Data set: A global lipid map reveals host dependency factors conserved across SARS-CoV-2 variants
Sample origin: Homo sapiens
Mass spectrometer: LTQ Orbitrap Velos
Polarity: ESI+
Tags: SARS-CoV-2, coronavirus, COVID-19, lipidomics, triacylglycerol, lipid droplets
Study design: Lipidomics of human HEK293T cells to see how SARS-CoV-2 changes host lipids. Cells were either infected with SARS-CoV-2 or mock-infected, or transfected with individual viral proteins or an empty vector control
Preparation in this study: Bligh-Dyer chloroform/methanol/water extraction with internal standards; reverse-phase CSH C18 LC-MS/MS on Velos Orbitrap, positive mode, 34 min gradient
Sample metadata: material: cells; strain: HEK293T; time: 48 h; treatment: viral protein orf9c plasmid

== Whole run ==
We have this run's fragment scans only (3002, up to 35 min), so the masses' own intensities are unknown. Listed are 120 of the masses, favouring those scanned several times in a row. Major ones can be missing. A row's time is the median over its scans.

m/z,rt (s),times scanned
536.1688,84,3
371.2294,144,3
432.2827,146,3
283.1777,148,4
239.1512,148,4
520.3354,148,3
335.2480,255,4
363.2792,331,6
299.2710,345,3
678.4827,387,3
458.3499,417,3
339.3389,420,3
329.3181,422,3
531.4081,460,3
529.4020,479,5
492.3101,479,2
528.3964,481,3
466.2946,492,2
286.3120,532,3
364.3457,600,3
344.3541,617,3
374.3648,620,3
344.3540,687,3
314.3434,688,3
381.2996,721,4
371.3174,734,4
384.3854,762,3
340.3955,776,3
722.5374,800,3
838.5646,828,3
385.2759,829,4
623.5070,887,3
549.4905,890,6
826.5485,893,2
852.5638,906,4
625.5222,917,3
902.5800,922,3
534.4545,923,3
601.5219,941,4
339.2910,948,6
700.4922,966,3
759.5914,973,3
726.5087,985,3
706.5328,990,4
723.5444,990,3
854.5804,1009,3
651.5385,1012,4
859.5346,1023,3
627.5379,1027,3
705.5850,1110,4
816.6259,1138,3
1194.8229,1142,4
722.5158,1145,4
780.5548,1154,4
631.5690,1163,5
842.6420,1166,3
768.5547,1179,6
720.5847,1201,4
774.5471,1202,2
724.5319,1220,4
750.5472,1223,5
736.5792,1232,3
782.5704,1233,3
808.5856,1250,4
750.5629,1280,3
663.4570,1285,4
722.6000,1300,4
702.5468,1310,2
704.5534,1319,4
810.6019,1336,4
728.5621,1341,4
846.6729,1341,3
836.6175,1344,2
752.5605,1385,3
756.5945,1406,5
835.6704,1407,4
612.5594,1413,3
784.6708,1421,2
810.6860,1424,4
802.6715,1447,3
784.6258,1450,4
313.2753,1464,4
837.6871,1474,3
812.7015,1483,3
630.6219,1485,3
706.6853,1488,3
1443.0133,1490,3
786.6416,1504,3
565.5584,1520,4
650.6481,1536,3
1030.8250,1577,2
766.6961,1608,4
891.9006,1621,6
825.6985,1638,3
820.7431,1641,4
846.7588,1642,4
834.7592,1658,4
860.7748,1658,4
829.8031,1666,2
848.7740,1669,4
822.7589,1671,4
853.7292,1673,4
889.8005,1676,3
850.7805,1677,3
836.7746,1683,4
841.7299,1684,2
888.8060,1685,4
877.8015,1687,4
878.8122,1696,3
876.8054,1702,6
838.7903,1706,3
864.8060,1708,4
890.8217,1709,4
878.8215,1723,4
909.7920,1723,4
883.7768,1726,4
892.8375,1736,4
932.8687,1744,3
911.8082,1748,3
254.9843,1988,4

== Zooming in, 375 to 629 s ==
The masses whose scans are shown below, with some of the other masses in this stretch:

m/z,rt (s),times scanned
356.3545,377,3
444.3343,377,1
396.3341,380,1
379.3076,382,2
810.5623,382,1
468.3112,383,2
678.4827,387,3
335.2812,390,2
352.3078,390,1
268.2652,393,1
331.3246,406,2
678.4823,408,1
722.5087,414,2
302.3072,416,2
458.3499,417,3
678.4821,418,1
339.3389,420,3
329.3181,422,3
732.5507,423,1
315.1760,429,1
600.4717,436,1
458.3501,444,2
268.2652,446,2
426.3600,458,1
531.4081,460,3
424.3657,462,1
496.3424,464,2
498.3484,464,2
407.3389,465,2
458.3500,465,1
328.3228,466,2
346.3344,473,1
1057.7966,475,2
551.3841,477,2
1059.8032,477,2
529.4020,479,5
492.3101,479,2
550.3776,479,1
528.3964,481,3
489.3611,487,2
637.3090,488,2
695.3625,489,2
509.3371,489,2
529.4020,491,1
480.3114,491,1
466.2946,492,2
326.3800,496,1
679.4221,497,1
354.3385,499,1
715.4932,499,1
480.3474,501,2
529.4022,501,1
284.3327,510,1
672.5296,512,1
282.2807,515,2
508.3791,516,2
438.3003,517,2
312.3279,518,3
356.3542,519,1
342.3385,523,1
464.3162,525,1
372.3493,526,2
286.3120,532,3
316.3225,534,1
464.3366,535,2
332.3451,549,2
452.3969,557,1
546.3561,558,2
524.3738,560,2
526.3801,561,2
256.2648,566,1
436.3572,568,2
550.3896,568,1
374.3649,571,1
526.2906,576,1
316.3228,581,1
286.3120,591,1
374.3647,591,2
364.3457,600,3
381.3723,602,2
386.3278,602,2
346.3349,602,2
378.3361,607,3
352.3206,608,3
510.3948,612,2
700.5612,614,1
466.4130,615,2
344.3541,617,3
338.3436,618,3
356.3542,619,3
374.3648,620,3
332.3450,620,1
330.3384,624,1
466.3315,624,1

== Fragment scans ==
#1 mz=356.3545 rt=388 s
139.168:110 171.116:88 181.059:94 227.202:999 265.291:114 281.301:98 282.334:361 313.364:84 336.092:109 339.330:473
Ion formula C22H46NO2+; adduct and structure open. (p = 0.98).
Peak assignments: 227.202: C14H27O2+ (loss of C8H19N); 265.291: C19H37+ (loss of C3H9NO2)

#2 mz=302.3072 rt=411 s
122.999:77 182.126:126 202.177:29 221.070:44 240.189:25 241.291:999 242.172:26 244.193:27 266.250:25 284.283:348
Ion formula C18H40NO2+; adduct and structure open. (p = 0.94).
Peak assignments: 241.291: C17H37+ (loss of CH3NO2)

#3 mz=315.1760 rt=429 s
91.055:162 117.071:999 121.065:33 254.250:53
Formula only (level 4): ion C23H23O+; adduct uncertain.
Peak assignments: 91.055: C7H7+; 117.071: C9H9+ (loss of C14H14O)

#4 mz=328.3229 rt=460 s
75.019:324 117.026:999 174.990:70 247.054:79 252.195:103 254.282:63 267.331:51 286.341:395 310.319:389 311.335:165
Best ion formula, uncertain: C20H42NO2+. Much of the strong signal is not assigned to this ion.

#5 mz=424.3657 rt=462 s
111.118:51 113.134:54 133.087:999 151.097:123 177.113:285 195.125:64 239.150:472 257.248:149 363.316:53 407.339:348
Likely Laureth-5, CCCCCCCCCCCCOCCOCCOCCOCCOCCO or a close isomer (C22H46O6, [M+NH4]+). (p = 0.76).
Peak assignments: 111.118: C8H15+; 151.097: C6H15O4+; 195.125: C8H19O5+; 239.150: C10H23O6+ (loss of C12H27N); 407.339: C22H47O6+ (loss of NH3)

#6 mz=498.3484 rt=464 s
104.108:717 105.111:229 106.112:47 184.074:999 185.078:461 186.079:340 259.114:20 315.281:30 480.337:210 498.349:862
Best ion formula, uncertain: C24H51NO7P+. The selected precursor is its M+2 isotope peak. (p = 0.63)

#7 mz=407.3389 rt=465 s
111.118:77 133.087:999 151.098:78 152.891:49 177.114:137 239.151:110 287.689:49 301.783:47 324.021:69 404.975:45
Elutes with scan 5, and the two masses fit one molecule, C22H46O6, as [M+NH4]+ there and [M+H]+ here. That would make the ion C22H47O6+.
Peak assignments: 111.118: C8H15+; 151.098: C6H15O4+

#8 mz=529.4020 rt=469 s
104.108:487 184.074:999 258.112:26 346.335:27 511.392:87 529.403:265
Tentative formulas, best first: C32H53N2O4+, score 0.82. Top candidate: [M+H]+ of C32H52N2O4. If C32H53N2O4+: fragments: 511.392 C32H51N2O3+, 104.108 C5H14NO+.

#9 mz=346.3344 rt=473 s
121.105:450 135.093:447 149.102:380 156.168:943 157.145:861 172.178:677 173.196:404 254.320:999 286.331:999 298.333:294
Low-mass fragments fit 135.093 C8H11N2+.

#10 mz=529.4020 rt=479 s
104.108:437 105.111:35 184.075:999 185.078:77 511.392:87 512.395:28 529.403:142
Tentative formulas, best first: C32H53N2O4+, score 0.86. Top candidate: [M+H]+ of C32H52N2O4. If C32H53N2O4+: peaks explained: 511.392 C32H51N2O3+, 104.108 C5H14NO+.

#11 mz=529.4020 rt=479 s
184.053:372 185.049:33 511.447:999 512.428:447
Ion formula C32H53N2O4+; adduct and structure open. This scan alone may not settle the call. Much of the strong signal is not assigned to this ion.

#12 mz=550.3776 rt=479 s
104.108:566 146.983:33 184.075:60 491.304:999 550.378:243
Neutral losses: C3H9N to 491.304. Low-mass fragments fit 104.108 C5H14NO+.

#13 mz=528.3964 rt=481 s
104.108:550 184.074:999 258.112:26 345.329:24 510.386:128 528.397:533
Tentative formulas, best first: C26H60NO5P2+, score 0.83. If C26H60NO5P2+: assigned product ions: 510.386 C26H58NO4P2+, 104.108 C5H14NO+. Neutral losses: H2O to 510.386.

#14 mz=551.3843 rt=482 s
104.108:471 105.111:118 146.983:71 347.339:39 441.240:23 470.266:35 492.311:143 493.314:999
Neutral losses: C3H9N to 492.311. Low-mass fragments fit 104.108 C5H14NO+.

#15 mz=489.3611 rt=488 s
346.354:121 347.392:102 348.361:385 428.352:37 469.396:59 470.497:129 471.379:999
Best ion formula, uncertain: C30H49O5+. This scan alone may not settle the call. Much of the strong signal is not assigned to this ion.

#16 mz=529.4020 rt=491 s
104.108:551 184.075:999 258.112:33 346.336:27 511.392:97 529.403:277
Tentative formulas, best first: C32H53N2O4+, score 0.83. Top candidate: [M+H]+ of C32H52N2O4. If C32H53N2O4+: assigned product ions: 511.392 C32H51N2O3+, 104.108 C5H14NO+.

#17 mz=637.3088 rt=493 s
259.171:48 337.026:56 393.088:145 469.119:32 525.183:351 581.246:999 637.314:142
Tentative formulas, best first: C33H51O8P2+, score 0.38. Neutral losses: C4H8 to 581.246.

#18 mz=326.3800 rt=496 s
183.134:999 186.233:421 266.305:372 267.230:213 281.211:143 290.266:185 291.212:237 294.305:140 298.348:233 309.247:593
Best ion formula, uncertain: C22H48N+. Much of the strong signal is not assigned to this ion.

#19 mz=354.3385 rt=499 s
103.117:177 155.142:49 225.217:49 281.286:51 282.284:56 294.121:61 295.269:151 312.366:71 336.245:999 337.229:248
Best ion formula, uncertain: C22H44NO2+. Much of the strong signal is not assigned to this ion.

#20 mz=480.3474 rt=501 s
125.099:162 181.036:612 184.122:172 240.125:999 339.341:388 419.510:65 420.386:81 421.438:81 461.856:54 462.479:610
Best ion formula, uncertain: C24H51NO6P+. This scan alone may not settle the call.

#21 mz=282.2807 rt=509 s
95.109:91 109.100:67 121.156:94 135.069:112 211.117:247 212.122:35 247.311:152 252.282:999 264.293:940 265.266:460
Best ion formula, uncertain: C18H36NO+. Much of the strong signal is not assigned to this ion.

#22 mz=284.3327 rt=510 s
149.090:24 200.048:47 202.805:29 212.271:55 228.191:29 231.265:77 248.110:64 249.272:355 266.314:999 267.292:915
Best ion formula, uncertain: C19H42N+. Much of the strong signal is not assigned to this ion.

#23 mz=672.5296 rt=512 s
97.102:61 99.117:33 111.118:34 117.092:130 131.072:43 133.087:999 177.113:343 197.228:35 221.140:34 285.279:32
[M+NH4]+ of C34H70O11; a weak lead is CCCCCCCCCCCCCCOCCOCCOCCOCCOCCOCCOCCOCCOCCOCCO or something close to it. (p = 0.52).
Structure candidates for C34H70O11 [M+NH4]+, most likely first: 49% CCCCCCCCCCCCCCOCCOCCOCCOCCOCCOCCOCCOCCOCCOCCO; 51% not listed
Peak assignments: 97.102: C7H13+; 117.092: C6H13O2+; 131.072: C6H11O3+; 133.087: C6H13O3+; 177.113: C8H17O4+

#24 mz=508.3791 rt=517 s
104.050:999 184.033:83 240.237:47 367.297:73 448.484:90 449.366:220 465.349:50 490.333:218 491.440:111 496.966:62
Best ion formula, uncertain: C26H55NO6P+. (p = 0.57).
Peak assignments: 104.050: C7H6N+

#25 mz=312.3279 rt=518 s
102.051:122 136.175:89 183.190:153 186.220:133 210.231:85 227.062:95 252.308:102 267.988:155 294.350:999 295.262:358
Best ion formula, uncertain: C20H42NO+. This scan alone may not settle the call. Much of the strong signal is not assigned to this ion.

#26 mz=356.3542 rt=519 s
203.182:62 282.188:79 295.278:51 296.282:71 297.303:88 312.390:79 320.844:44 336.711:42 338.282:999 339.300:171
Best ion formula, uncertain: C22H46NO2+. Much of the strong signal is not assigned to this ion.

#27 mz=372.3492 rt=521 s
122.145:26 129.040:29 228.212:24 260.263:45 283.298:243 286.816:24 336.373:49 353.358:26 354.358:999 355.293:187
Best ion formula, uncertain: C22H46NO3+. Much of the strong signal is not assigned to this ion.

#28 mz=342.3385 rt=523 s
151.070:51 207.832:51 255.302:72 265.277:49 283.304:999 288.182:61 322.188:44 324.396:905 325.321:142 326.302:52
Best ion formula, uncertain: C21H44NO2+. Much of the strong signal is not assigned to this ion.

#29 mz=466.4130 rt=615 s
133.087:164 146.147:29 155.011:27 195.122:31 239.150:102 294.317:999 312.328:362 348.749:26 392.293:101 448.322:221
Best ion formula, uncertain: C25H56NO6+. Much of the strong signal is not assigned to this ion.

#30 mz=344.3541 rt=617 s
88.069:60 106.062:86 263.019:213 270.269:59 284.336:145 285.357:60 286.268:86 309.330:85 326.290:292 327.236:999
Best ion formula, uncertain: C21H46NO2+. Much of the strong signal is not assigned to this ion.

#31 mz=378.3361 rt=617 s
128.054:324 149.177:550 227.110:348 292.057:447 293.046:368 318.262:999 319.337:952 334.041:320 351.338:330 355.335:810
Best ion formula, uncertain: C22H45NNaO2+. Another ion of the same compound would help confirm this. Much of the strong signal is not assigned to this ion.

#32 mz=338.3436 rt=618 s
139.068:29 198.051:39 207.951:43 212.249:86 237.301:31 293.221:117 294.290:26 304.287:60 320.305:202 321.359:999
Best ion formula, uncertain: C22H44NO+. Another ion of the same compound would help confirm this. Much of the strong signal is not assigned to this ion.

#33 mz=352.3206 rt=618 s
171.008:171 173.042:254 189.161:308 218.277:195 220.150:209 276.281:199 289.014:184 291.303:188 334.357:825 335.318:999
Best ion formula, uncertain: C20H43NNaO2+. Another ion of the same compound would help confirm this. Much of the strong signal is not assigned to this ion.

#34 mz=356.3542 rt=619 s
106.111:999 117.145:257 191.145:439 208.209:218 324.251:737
Ion formula C22H46NO2+; adduct and structure open. Much of the strong signal is not assigned to this ion.

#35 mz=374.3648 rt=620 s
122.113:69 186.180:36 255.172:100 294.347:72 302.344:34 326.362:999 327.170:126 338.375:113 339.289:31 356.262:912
Ion formula C22H48NO3+; adduct and structure open. This scan alone may not settle the call. Much of the strong signal is not assigned to this ion.

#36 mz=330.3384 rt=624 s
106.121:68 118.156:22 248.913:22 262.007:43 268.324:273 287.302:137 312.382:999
Likely formula C20H40O2 ([M+NH4]+, ion C20H44NO2+). Much of the strong signal is not assigned to this ion.

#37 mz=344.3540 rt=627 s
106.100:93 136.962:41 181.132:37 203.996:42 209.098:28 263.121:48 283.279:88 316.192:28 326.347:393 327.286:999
Best ion formula, uncertain: C21H46NO2+. This scan alone may not settle the call. Much of the strong signal is not assigned to this ion.

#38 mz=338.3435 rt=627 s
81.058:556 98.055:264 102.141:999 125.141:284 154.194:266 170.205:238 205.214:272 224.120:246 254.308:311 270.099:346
Best ion formula, uncertain: C22H44NO+. This scan alone may not settle the call. Much of the strong signal is not assigned to this ion.

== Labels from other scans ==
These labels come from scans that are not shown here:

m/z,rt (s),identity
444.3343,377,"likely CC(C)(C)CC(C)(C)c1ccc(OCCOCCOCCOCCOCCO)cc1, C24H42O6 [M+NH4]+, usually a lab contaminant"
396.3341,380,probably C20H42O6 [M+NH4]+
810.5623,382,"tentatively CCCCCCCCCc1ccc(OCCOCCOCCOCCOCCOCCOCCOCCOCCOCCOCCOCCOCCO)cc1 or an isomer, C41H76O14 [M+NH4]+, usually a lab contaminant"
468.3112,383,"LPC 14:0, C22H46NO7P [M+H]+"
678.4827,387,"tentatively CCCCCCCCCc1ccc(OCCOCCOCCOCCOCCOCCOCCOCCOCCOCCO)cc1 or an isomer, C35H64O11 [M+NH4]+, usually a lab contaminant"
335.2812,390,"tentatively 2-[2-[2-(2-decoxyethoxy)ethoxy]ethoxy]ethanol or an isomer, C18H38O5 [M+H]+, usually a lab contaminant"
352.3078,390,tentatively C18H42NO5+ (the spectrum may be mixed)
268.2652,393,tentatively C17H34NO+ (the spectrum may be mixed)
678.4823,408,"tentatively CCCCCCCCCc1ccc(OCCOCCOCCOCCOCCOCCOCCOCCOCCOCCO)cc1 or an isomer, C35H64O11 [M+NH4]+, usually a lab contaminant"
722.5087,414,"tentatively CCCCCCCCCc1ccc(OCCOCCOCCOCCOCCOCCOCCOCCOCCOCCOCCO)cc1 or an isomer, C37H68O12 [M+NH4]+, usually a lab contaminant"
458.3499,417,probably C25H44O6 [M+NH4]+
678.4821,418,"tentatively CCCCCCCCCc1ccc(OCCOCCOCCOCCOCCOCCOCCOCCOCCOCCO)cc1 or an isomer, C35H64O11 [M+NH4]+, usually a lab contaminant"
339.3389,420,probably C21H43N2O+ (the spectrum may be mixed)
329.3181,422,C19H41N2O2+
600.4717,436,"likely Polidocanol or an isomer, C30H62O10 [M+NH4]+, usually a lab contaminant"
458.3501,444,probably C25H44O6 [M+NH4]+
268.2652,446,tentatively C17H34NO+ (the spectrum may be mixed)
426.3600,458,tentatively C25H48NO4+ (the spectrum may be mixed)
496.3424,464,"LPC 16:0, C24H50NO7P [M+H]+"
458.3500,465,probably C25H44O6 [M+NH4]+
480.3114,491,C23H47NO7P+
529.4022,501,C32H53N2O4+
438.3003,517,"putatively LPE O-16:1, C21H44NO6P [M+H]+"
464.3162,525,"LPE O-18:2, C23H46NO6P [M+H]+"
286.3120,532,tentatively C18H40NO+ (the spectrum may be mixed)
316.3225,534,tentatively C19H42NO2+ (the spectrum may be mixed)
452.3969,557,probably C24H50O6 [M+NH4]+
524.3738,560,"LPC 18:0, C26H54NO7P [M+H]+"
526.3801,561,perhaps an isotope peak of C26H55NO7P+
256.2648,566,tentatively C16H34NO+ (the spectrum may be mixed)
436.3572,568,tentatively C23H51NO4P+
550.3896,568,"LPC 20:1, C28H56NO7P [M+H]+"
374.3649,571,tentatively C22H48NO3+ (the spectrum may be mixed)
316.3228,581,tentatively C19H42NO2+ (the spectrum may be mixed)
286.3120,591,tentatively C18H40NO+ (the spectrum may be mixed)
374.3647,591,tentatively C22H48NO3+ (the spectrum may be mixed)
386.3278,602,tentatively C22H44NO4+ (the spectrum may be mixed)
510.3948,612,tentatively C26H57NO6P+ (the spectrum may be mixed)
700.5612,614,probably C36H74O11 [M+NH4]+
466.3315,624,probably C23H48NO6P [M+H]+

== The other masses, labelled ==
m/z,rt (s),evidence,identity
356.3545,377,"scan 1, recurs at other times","C22H46NO2+ (perhaps background, or a peak's tail)"
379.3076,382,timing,probably [M+H]+ of the molecule that gives 396.3341 (C20H42O6)
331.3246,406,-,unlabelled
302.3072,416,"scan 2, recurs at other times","C18H40NO2+ (perhaps background, or a peak's tail)"
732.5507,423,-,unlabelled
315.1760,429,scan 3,C23H23O+
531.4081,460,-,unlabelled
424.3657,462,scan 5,"likely Laureth-5 or an isomer, C22H46O6 [M+NH4]+, usually a lab contaminant"
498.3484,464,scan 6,perhaps an isotope peak of C24H51NO7P+
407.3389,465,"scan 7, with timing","probably [M+H]+ of the molecule that gives 424.3657 (likely Laureth-5 or an isomer), usually a lab contaminant"
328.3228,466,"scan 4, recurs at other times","tentatively C20H42NO2+ (the spectrum may be mixed) (perhaps background, or a peak's tail)"
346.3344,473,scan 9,unlabelled
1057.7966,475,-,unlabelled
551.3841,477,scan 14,unlabelled
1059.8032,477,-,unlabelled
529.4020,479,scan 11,probably C32H53N2O4+ (the spectrum may be mixed)
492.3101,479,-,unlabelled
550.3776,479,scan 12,unlabelled
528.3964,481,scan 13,unlabelled
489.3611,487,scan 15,tentatively C30H49O5+ (the spectrum may be mixed)
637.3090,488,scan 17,unlabelled
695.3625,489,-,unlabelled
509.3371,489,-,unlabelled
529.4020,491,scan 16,unlabelled
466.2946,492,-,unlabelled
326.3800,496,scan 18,tentatively C22H48N+ (the spectrum may be mixed)
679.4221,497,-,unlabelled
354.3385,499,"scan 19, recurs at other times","tentatively C22H44NO2+ (the spectrum may be mixed) (perhaps background, or a peak's tail)"
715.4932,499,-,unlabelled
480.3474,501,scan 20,tentatively C24H51NO6P+
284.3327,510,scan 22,tentatively C19H42N+ (the spectrum may be mixed)
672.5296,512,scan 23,"tentatively CCCCCCCCCCCCCCOCCOCCOCCOCCOCCOCCOCCOCCOCCOCCO or an isomer, C34H70O11 [M+NH4]+, usually a lab contaminant"
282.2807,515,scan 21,tentatively C18H36NO+ (the spectrum may be mixed)
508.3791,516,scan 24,tentatively C26H55NO6P+
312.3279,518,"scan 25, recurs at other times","tentatively C20H42NO+ (the spectrum may be mixed) (perhaps background, or a peak's tail)"
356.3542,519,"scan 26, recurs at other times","tentatively C22H46NO2+ (the spectrum may be mixed) (perhaps background, or a peak's tail)"
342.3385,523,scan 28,tentatively C21H44NO2+ (the spectrum may be mixed)
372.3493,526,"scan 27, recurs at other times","tentatively C22H46NO3+ (the spectrum may be mixed) (perhaps background, or a peak's tail)"
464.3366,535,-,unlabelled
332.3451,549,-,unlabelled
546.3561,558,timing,probably [M+Na]+ of the molecule that gives 524.3738 (LPC 18:0)
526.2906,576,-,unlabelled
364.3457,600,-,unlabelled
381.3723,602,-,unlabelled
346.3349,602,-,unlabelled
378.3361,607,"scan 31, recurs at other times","tentatively C22H45NNaO2+ (the spectrum may be mixed) (perhaps background, or a peak's tail)"
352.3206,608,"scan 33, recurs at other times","tentatively C20H43NNaO2+ (the spectrum may be mixed) (perhaps background, or a peak's tail)"
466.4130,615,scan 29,tentatively C25H56NO6+ (the spectrum may be mixed)
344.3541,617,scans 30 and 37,tentatively C21H46NO2+ (the spectrum may be mixed)
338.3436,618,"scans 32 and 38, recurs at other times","tentatively C22H44NO+ (the spectrum may be mixed) (perhaps background, or a peak's tail)"
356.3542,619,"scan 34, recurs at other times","probably C22H46NO2+ (the spectrum may be mixed) (perhaps background, or a peak's tail)"
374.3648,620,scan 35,probably C22H48NO3+ (the spectrum may be mixed)
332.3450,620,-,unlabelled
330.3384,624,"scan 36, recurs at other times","probably C20H40O2 [M+NH4]+ (the spectrum may be mixed) (perhaps background, or a peak's tail)"

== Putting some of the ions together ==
- At 380 s, 2 masses probably come from one molecule, C20H42O6: 396.3341 [M+NH4]+ and 379.3076 [M+H]+.
- At 462 s, 2 masses probably come from one molecule, likely Laureth-5 or an isomer (C22H46O6), usually a lab contaminant: 424.3657 [M+NH4]+ and 407.3389 [M+H]+.
- At 560 s, 2 masses probably come from one molecule, LPC 18:0 (C26H54NO7P): 524.3738 [M+H]+ and 546.3561 [M+Na]+.